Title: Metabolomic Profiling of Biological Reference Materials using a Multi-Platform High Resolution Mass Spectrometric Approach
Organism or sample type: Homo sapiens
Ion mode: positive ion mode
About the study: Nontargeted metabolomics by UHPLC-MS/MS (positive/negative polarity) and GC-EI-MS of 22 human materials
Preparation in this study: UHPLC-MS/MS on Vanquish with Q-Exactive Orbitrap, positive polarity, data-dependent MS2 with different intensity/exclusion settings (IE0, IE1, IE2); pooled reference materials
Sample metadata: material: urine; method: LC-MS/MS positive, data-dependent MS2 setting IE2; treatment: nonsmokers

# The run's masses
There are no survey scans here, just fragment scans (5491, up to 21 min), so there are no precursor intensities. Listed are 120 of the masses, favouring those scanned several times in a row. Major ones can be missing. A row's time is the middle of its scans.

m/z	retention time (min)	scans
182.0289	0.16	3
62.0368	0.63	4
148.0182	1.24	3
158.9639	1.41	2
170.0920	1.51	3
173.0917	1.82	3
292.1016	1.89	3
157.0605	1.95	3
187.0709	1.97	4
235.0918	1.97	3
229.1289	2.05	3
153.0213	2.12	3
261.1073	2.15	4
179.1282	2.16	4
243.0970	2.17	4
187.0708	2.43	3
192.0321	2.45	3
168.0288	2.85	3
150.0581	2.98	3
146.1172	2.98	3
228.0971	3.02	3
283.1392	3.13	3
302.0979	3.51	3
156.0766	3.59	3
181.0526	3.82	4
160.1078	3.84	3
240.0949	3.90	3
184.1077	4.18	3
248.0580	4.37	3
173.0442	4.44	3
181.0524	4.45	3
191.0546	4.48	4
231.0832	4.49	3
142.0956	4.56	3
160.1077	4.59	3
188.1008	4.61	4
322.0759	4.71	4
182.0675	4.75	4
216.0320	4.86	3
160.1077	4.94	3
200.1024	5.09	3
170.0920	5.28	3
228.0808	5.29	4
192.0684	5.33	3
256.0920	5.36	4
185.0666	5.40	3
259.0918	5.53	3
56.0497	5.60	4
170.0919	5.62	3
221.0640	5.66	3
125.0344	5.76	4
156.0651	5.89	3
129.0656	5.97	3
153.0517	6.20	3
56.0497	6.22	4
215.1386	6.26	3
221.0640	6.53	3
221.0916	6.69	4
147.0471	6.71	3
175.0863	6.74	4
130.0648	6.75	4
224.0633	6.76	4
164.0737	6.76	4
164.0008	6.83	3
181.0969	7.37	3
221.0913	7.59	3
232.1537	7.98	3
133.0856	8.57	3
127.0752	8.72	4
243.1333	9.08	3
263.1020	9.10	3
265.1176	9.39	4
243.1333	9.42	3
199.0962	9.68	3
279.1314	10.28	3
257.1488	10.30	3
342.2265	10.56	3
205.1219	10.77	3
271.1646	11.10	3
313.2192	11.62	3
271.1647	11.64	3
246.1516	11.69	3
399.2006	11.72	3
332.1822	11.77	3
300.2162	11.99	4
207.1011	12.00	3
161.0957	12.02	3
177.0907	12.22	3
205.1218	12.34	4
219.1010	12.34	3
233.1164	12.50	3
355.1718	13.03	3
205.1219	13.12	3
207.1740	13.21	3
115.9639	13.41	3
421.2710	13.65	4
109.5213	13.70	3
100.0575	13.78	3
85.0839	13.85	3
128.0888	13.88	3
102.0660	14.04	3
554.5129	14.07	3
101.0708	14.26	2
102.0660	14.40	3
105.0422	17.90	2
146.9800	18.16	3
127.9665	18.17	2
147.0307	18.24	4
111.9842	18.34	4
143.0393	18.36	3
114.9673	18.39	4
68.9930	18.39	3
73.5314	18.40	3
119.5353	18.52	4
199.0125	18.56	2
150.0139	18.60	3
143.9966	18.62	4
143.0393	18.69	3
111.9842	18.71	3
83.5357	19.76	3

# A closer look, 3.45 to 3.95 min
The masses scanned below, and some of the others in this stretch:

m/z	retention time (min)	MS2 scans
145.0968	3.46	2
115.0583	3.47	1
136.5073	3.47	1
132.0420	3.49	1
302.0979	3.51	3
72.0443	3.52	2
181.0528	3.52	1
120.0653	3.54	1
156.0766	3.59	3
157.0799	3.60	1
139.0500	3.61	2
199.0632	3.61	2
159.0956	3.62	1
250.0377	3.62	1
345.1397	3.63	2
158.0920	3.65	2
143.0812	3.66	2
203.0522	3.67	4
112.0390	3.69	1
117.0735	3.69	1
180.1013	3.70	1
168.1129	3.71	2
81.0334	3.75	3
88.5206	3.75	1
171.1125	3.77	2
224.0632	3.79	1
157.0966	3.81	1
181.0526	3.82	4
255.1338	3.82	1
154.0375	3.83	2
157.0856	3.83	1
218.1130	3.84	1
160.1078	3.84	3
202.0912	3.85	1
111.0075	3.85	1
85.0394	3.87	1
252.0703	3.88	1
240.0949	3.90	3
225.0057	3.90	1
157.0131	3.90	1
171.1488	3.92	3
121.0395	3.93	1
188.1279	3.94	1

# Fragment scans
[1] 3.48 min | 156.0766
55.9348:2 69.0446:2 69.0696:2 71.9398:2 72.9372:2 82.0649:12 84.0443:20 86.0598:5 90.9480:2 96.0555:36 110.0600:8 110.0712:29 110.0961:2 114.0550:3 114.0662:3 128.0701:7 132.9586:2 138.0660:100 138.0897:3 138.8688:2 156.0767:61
Ion C6H10N3O2+, likely [M+H]+ of C6H9N3O2; structure open.
Possible structures for C6H9N3O2 [M+H]+ (probability): 3-(2-amino-1H-imidazol-5-yl)propanoic acid, Nc1ncc(CCC(=O)O)[nH]1: 0.22; something else: 0.78
Peak formulas, by exact mass: 156.0767 C6H10N3O2+ precursor; 138.0660 C6H8N3O+; 110.0712 C5H8N3+; 96.0555 C4H6N3+; 86.0598 C4H8NO+; 84.0443 C4H6NO+; 82.0649 C5H8N+

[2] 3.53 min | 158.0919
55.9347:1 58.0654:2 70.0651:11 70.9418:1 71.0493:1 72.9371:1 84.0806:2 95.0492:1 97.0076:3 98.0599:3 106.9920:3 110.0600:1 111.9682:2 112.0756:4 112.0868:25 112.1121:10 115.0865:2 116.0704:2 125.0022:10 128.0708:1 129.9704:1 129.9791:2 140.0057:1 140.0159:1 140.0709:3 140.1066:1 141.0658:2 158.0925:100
Ion C6H12N3O2+, likely [M+H]+ of C6H11N3O2; structure open.
Possible structures for C6H11N3O2 [M+H]+ (probability): NC1=NCCCC(C(=O)O)N1: 0.24; something else: 0.76
Peak formulas, by exact mass: 158.0925 C6H12N3O2+ precursor; 141.0658 C6H9N2O2+; 116.0704 C5H10NO2+; 115.0865 C5H11N2O+; 112.0868 C5H10N3+; 98.0599 C5H8NO+; 84.0806 C5H10N+; 71.0493 C4H7O+; 70.0651 C4H8N+; 58.0654 C3H8N+

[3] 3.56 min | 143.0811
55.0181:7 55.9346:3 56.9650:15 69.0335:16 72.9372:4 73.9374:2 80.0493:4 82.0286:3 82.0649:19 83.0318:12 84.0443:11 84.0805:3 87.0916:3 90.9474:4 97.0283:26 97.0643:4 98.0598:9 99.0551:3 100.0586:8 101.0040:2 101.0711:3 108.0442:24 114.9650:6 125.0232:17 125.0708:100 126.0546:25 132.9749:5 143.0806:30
Ion formula C6H11N2O2+; adduct and structure open.
Peak formulas, by exact mass: 143.0806 C6H11N2O2+ precursor; 126.0546 C6H8NO2+; 125.0708 C6H9N2O+; 108.0442 C6H6NO+; 98.0598 C5H8NO+; 97.0283 C5H5O2+; 84.0443 C4H6NO+; 82.0649 C5H8N+; 80.0493 C5H6N+; 69.0335 C4H5O+; 55.0181 C3H3O+

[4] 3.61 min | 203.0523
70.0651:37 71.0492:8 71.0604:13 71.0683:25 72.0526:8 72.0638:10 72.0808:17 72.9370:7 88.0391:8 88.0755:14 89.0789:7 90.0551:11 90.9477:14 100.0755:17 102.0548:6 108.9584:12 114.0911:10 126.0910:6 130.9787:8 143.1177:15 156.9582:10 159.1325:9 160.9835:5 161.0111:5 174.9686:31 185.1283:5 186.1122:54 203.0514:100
Low-mass fragments fit 71.0604 C3H7N2+, 71.0492 C4H7O+. No formula scored well. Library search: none.

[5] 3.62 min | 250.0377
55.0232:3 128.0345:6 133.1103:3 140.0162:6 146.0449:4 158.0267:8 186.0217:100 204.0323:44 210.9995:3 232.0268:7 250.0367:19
Ion C8H12NO6S+, likely [M+H]+ of C8H11NO6S; structure open.
Possible structures for C8H11NO6S [M+H]+ (probability): 2-(2-carboxyethyl)-1,3-thiazolidine-2,4-dicarboxylic acid, O=C(O)CCC1(C(=O)O)NC(C(=O)O)CS1: 0.37; something else: 0.63
Peak formulas, by exact mass: 250.0367 C8H12NO6S+ precursor; 232.0268 C8H10NO5S+; 204.0323 C7H10NO4S+; 186.0217 C7H8NO3S+; 158.0267 C6H8NO2S+; 140.0162 C6H6NOS+; 128.0345 C5H6NO3+

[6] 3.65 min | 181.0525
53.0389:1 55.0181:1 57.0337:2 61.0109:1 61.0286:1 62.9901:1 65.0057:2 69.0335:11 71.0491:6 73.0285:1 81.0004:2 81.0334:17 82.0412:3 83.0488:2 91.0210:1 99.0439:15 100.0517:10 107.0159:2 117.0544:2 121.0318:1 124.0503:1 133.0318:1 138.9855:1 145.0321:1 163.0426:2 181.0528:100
Ion formula C6H13O4S+; adduct and structure open.
Peak formulas, by exact mass: 181.0528 C6H13O4S+ precursor; 163.0426 C6H11O3S+; 145.0321 C6H9O2S+; 133.0318 C5H9O2S+; 117.0544 C5H9O3+; 107.0159 C3H7O2S+; 99.0439 C5H7O2+; 83.0488 C5H7O+; 81.0334 C5H5O+; 81.0004 CH5O2S+; 71.0491 C4H7O+; 69.0335 C4H5O+; 65.0057 CH5OS+; 62.9901 CH3OS+; 61.0286 C2H5O2+; 61.0109 C2H5S+; 57.0337 C3H5O+; 55.0181 C3H3O+; 53.0389 C4H5+

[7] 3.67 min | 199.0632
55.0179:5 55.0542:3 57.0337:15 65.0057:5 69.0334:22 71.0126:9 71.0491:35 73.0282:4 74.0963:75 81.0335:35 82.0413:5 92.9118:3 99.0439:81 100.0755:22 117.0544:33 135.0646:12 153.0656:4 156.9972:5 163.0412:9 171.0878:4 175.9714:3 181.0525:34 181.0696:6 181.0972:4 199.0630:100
Ion formula C6H15O5S+; adduct and structure open. Another ion of the same compound would help confirm this.
Peak formulas, by exact mass: 199.0630 C6H15O5S+ precursor; 181.0525 C6H13O4S+; 163.0412 C6H11O3S+; 135.0646 C5H11O4+; 117.0544 C5H9O3+; 99.0439 C5H7O2+; 81.0335 C5H5O+; 73.0282 C3H5O2+; 71.0491 C4H7O+; 71.0126 C3H3O2+; 69.0334 C4H5O+; 65.0057 CH5OS+; 57.0337 C3H5O+; 55.0179 C3H3O+

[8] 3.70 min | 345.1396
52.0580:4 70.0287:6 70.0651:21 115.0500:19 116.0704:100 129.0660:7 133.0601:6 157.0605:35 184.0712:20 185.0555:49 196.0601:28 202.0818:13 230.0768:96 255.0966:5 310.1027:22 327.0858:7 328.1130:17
Ion C13H21N4O7+, likely [M+H]+ of C13H20N4O7; structure open.
Peak formulas, by exact mass: 328.1130 C13H18N3O7+; 310.1027 C13H16N3O6+; 255.0966 C11H15N2O5+; 230.0768 C8H12N3O5+; 202.0818 C7H12N3O4+; 196.0601 C9H10NO4+; 185.0555 C7H9N2O4+; 184.0712 C7H10N3O3+; 157.0605 C6H9N2O3+; 133.0601 C4H9N2O3+; 129.0660 C5H9N2O2+; 116.0704 C5H10NO2+; 115.0500 C4H7N2O2+; 70.0651 C4H8N+; 70.0287 C3H4NO+

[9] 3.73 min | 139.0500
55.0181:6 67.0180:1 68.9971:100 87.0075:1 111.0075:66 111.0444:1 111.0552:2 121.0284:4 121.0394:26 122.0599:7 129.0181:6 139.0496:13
Ion C6H7N2O2+, likely [M+H]+ of C6H6N2O2; structure open.
Possible structures for C6H6N2O2 [M+H]+ (probability): 2-aminonicotinic acid, Nc1ncccc1C(=O)O: 0.11; Urocanic acid, O=C(O)C=Cc1cnc[nH]1: 0.11; 2-methanimidoyl-1H-pyrrole-3-carboxylic acid, N=Cc1[nH]ccc1C(=O)O: 0.04; 1H-diazepine-4-carboxylic acid, O=C(O)C1=CC=CNN=C1: 0.04; 1H-1,4-diazepine-6-carboxylic acid, O=C(O)C1=CNC=CN=C1: 0.04; something else: 0.66
Peak formulas, by exact mass: 139.0496 C6H7N2O2+ precursor; 121.0394 C6H5N2O+; 68.9971 C3HO2+; 55.0181 C3H3O+

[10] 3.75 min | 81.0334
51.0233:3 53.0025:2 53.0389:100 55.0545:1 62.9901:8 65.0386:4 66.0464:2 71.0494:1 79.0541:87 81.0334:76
Ion formula C5H5O+; adduct and structure open. Possibly formed in the source.
Peak formulas, by exact mass: 81.0334 C5H5O+ precursor; 53.0389 C4H5+

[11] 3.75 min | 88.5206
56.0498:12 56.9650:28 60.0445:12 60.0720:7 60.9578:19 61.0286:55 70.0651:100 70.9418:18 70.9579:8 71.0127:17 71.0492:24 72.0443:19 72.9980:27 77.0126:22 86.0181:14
No formula scored well. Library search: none.

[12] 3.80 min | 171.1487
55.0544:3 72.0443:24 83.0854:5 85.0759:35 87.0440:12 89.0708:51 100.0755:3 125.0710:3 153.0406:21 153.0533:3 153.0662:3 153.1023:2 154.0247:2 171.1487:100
Ion C9H19N2O+, likely [M+H]+ of C9H18N2O; structure open.
Possible structures for C9H18N2O [M+H]+ (probability): 3-Cyclohexyl-1,1-dimethylurea, CN(C)C(=O)NC1CCCCC1: 0.10; something else: 0.90
Peak formulas, by exact mass: 171.1487 C9H19N2O+ precursor; 100.0755 C5H10NO+; 89.0708 C3H9N2O+; 85.0759 C4H9N2+; 83.0854 C6H11+; 72.0443 C3H6NO+; 55.0544 C4H7+

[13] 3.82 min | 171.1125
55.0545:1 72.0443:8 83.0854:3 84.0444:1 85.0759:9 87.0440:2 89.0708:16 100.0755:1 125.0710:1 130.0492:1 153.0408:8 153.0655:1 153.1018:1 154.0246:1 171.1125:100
Ion formula C8H15N2O2+; adduct and structure open.
Peak formulas, by exact mass: 171.1125 C8H15N2O2+ precursor; 153.1018 C8H13N2O+; 125.0710 C6H9N2O+; 89.0708 C3H9N2O+; 87.0440 C4H7O2+; 85.0759 C4H9N2+; 83.0854 C6H11+; 72.0443 C3H6NO+; 55.0545 C4H7+

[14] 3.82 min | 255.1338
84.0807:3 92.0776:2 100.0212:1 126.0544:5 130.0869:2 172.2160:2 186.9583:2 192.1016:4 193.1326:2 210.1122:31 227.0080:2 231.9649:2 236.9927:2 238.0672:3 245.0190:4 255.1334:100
Ion C12H19N2O4+, likely [M+H]+ of C12H18N2O4; structure open. This scan alone may not settle the call.
Possible structures for C12H18N2O4 [M+H]+ (probability): Furosine, NC(CCCCNCC(=O)c1ccco1)C(=O)O: 0.07; Pyridosine, Cc1cc(=O)c(O)cn1CCCCC(N)C(=O)O: 0.04; something else: 0.89
Peak formulas, by exact mass: 255.1334 C12H19N2O4+ precursor; 210.1122 C11H16NO3+; 193.1326 C11H17N2O+; 192.1016 C11H14NO2+; 130.0869 C6H12NO2+; 126.0544 C6H8NO2+; 84.0807 C5H10N+

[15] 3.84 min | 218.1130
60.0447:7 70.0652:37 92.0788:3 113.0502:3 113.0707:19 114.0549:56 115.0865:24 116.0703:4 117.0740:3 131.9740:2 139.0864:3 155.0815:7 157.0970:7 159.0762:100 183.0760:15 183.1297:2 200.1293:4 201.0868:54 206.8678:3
Putatively Acetylcitrulline (C8H15N3O4, [M+H]+): CC(=O)NC(CCCNC(N)=O)C(=O)O.
Peak formulas, by exact mass: 201.0868 C8H13N2O4+; 183.0760 C8H11N2O3+; 159.0762 C6H11N2O3+ (piece *C(CCCNC(N)=O)C(=O)O); 157.0970 C7H13N2O2+; 155.0815 C7H11N2O2+; 139.0864 C7H11N2O+; 115.0865 C5H11N2O+; 114.0549 C5H8NO2+; 113.0707 C5H9N2O+; 70.0652 C4H8N+; 60.0447 C2H6NO+

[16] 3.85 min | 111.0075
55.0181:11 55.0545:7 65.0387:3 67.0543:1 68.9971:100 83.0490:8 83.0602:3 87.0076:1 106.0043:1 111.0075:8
Ion formula C5H3O3+; adduct and structure open. Possibly formed in the source.
Peak formulas, by exact mass: 111.0075 C5H3O3+ precursor; 68.9971 C3HO2+; 55.0181 C3H3O+

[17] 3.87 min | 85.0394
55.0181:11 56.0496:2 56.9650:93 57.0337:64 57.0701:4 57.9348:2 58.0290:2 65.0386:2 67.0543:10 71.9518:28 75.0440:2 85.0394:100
Low-mass fragments fit 57.0337 C3H5O+, 55.0181 C3H3O+. No formula scored well. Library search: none.

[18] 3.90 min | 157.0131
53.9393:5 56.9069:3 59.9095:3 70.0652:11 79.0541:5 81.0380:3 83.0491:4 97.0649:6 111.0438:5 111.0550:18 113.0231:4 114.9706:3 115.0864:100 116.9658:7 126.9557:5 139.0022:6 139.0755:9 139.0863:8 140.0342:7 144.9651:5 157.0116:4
No formula scored well. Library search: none.

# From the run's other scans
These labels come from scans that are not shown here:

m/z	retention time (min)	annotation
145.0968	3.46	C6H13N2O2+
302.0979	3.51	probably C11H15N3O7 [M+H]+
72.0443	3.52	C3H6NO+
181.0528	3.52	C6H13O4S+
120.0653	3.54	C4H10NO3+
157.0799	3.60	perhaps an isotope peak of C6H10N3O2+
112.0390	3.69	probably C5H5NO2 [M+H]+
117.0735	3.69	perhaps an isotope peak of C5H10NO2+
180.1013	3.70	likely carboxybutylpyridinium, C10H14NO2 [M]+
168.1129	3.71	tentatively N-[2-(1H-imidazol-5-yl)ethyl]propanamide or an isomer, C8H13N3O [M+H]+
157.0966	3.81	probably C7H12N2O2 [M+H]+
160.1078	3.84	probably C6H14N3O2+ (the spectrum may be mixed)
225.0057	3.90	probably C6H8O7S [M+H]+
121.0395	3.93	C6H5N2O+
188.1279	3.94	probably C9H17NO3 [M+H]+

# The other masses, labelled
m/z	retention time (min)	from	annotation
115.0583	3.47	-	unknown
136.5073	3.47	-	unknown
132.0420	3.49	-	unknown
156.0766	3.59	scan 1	probably C6H9N3O2 [M+H]+
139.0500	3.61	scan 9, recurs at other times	probably C6H6N2O2 [M+H]+ (perhaps background, or a peak's tail)
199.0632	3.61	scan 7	probably C6H15O5S+
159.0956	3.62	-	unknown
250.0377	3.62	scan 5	probably C8H11NO6S [M+H]+
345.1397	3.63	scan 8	probably C13H20N4O7 [M+H]+
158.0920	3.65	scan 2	probably C6H11N3O2 [M+H]+
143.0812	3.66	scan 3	C6H11N2O2+
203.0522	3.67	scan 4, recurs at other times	unknown (perhaps background, or a peak's tail)
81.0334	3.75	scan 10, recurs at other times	C5H5O+ (perhaps background, or a peak's tail)
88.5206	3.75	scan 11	unknown
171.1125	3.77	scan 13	C8H15N2O2+
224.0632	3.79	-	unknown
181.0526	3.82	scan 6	C6H13O4S+
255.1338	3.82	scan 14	probably C12H18N2O4 [M+H]+
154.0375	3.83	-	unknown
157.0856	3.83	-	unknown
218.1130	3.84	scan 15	putatively Acetylcitrulline, C8H15N3O4 [M+H]+
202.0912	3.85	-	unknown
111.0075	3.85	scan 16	probably C5H3O3+
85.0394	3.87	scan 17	unknown
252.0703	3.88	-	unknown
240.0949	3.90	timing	probably [M+Na]+ of the molecule that gives 218.1130 (putatively Acetylcitrulline)
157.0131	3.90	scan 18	unknown
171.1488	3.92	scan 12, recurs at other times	probably C9H18N2O [M+H]+ (perhaps background, or a peak's tail)

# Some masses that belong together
- At 3.84 min, 2 masses probably come from one molecule, putatively Acetylcitrulline (C8H15N3O4): 218.1130 [M+H]+ and 240.0949 [M+Na]+.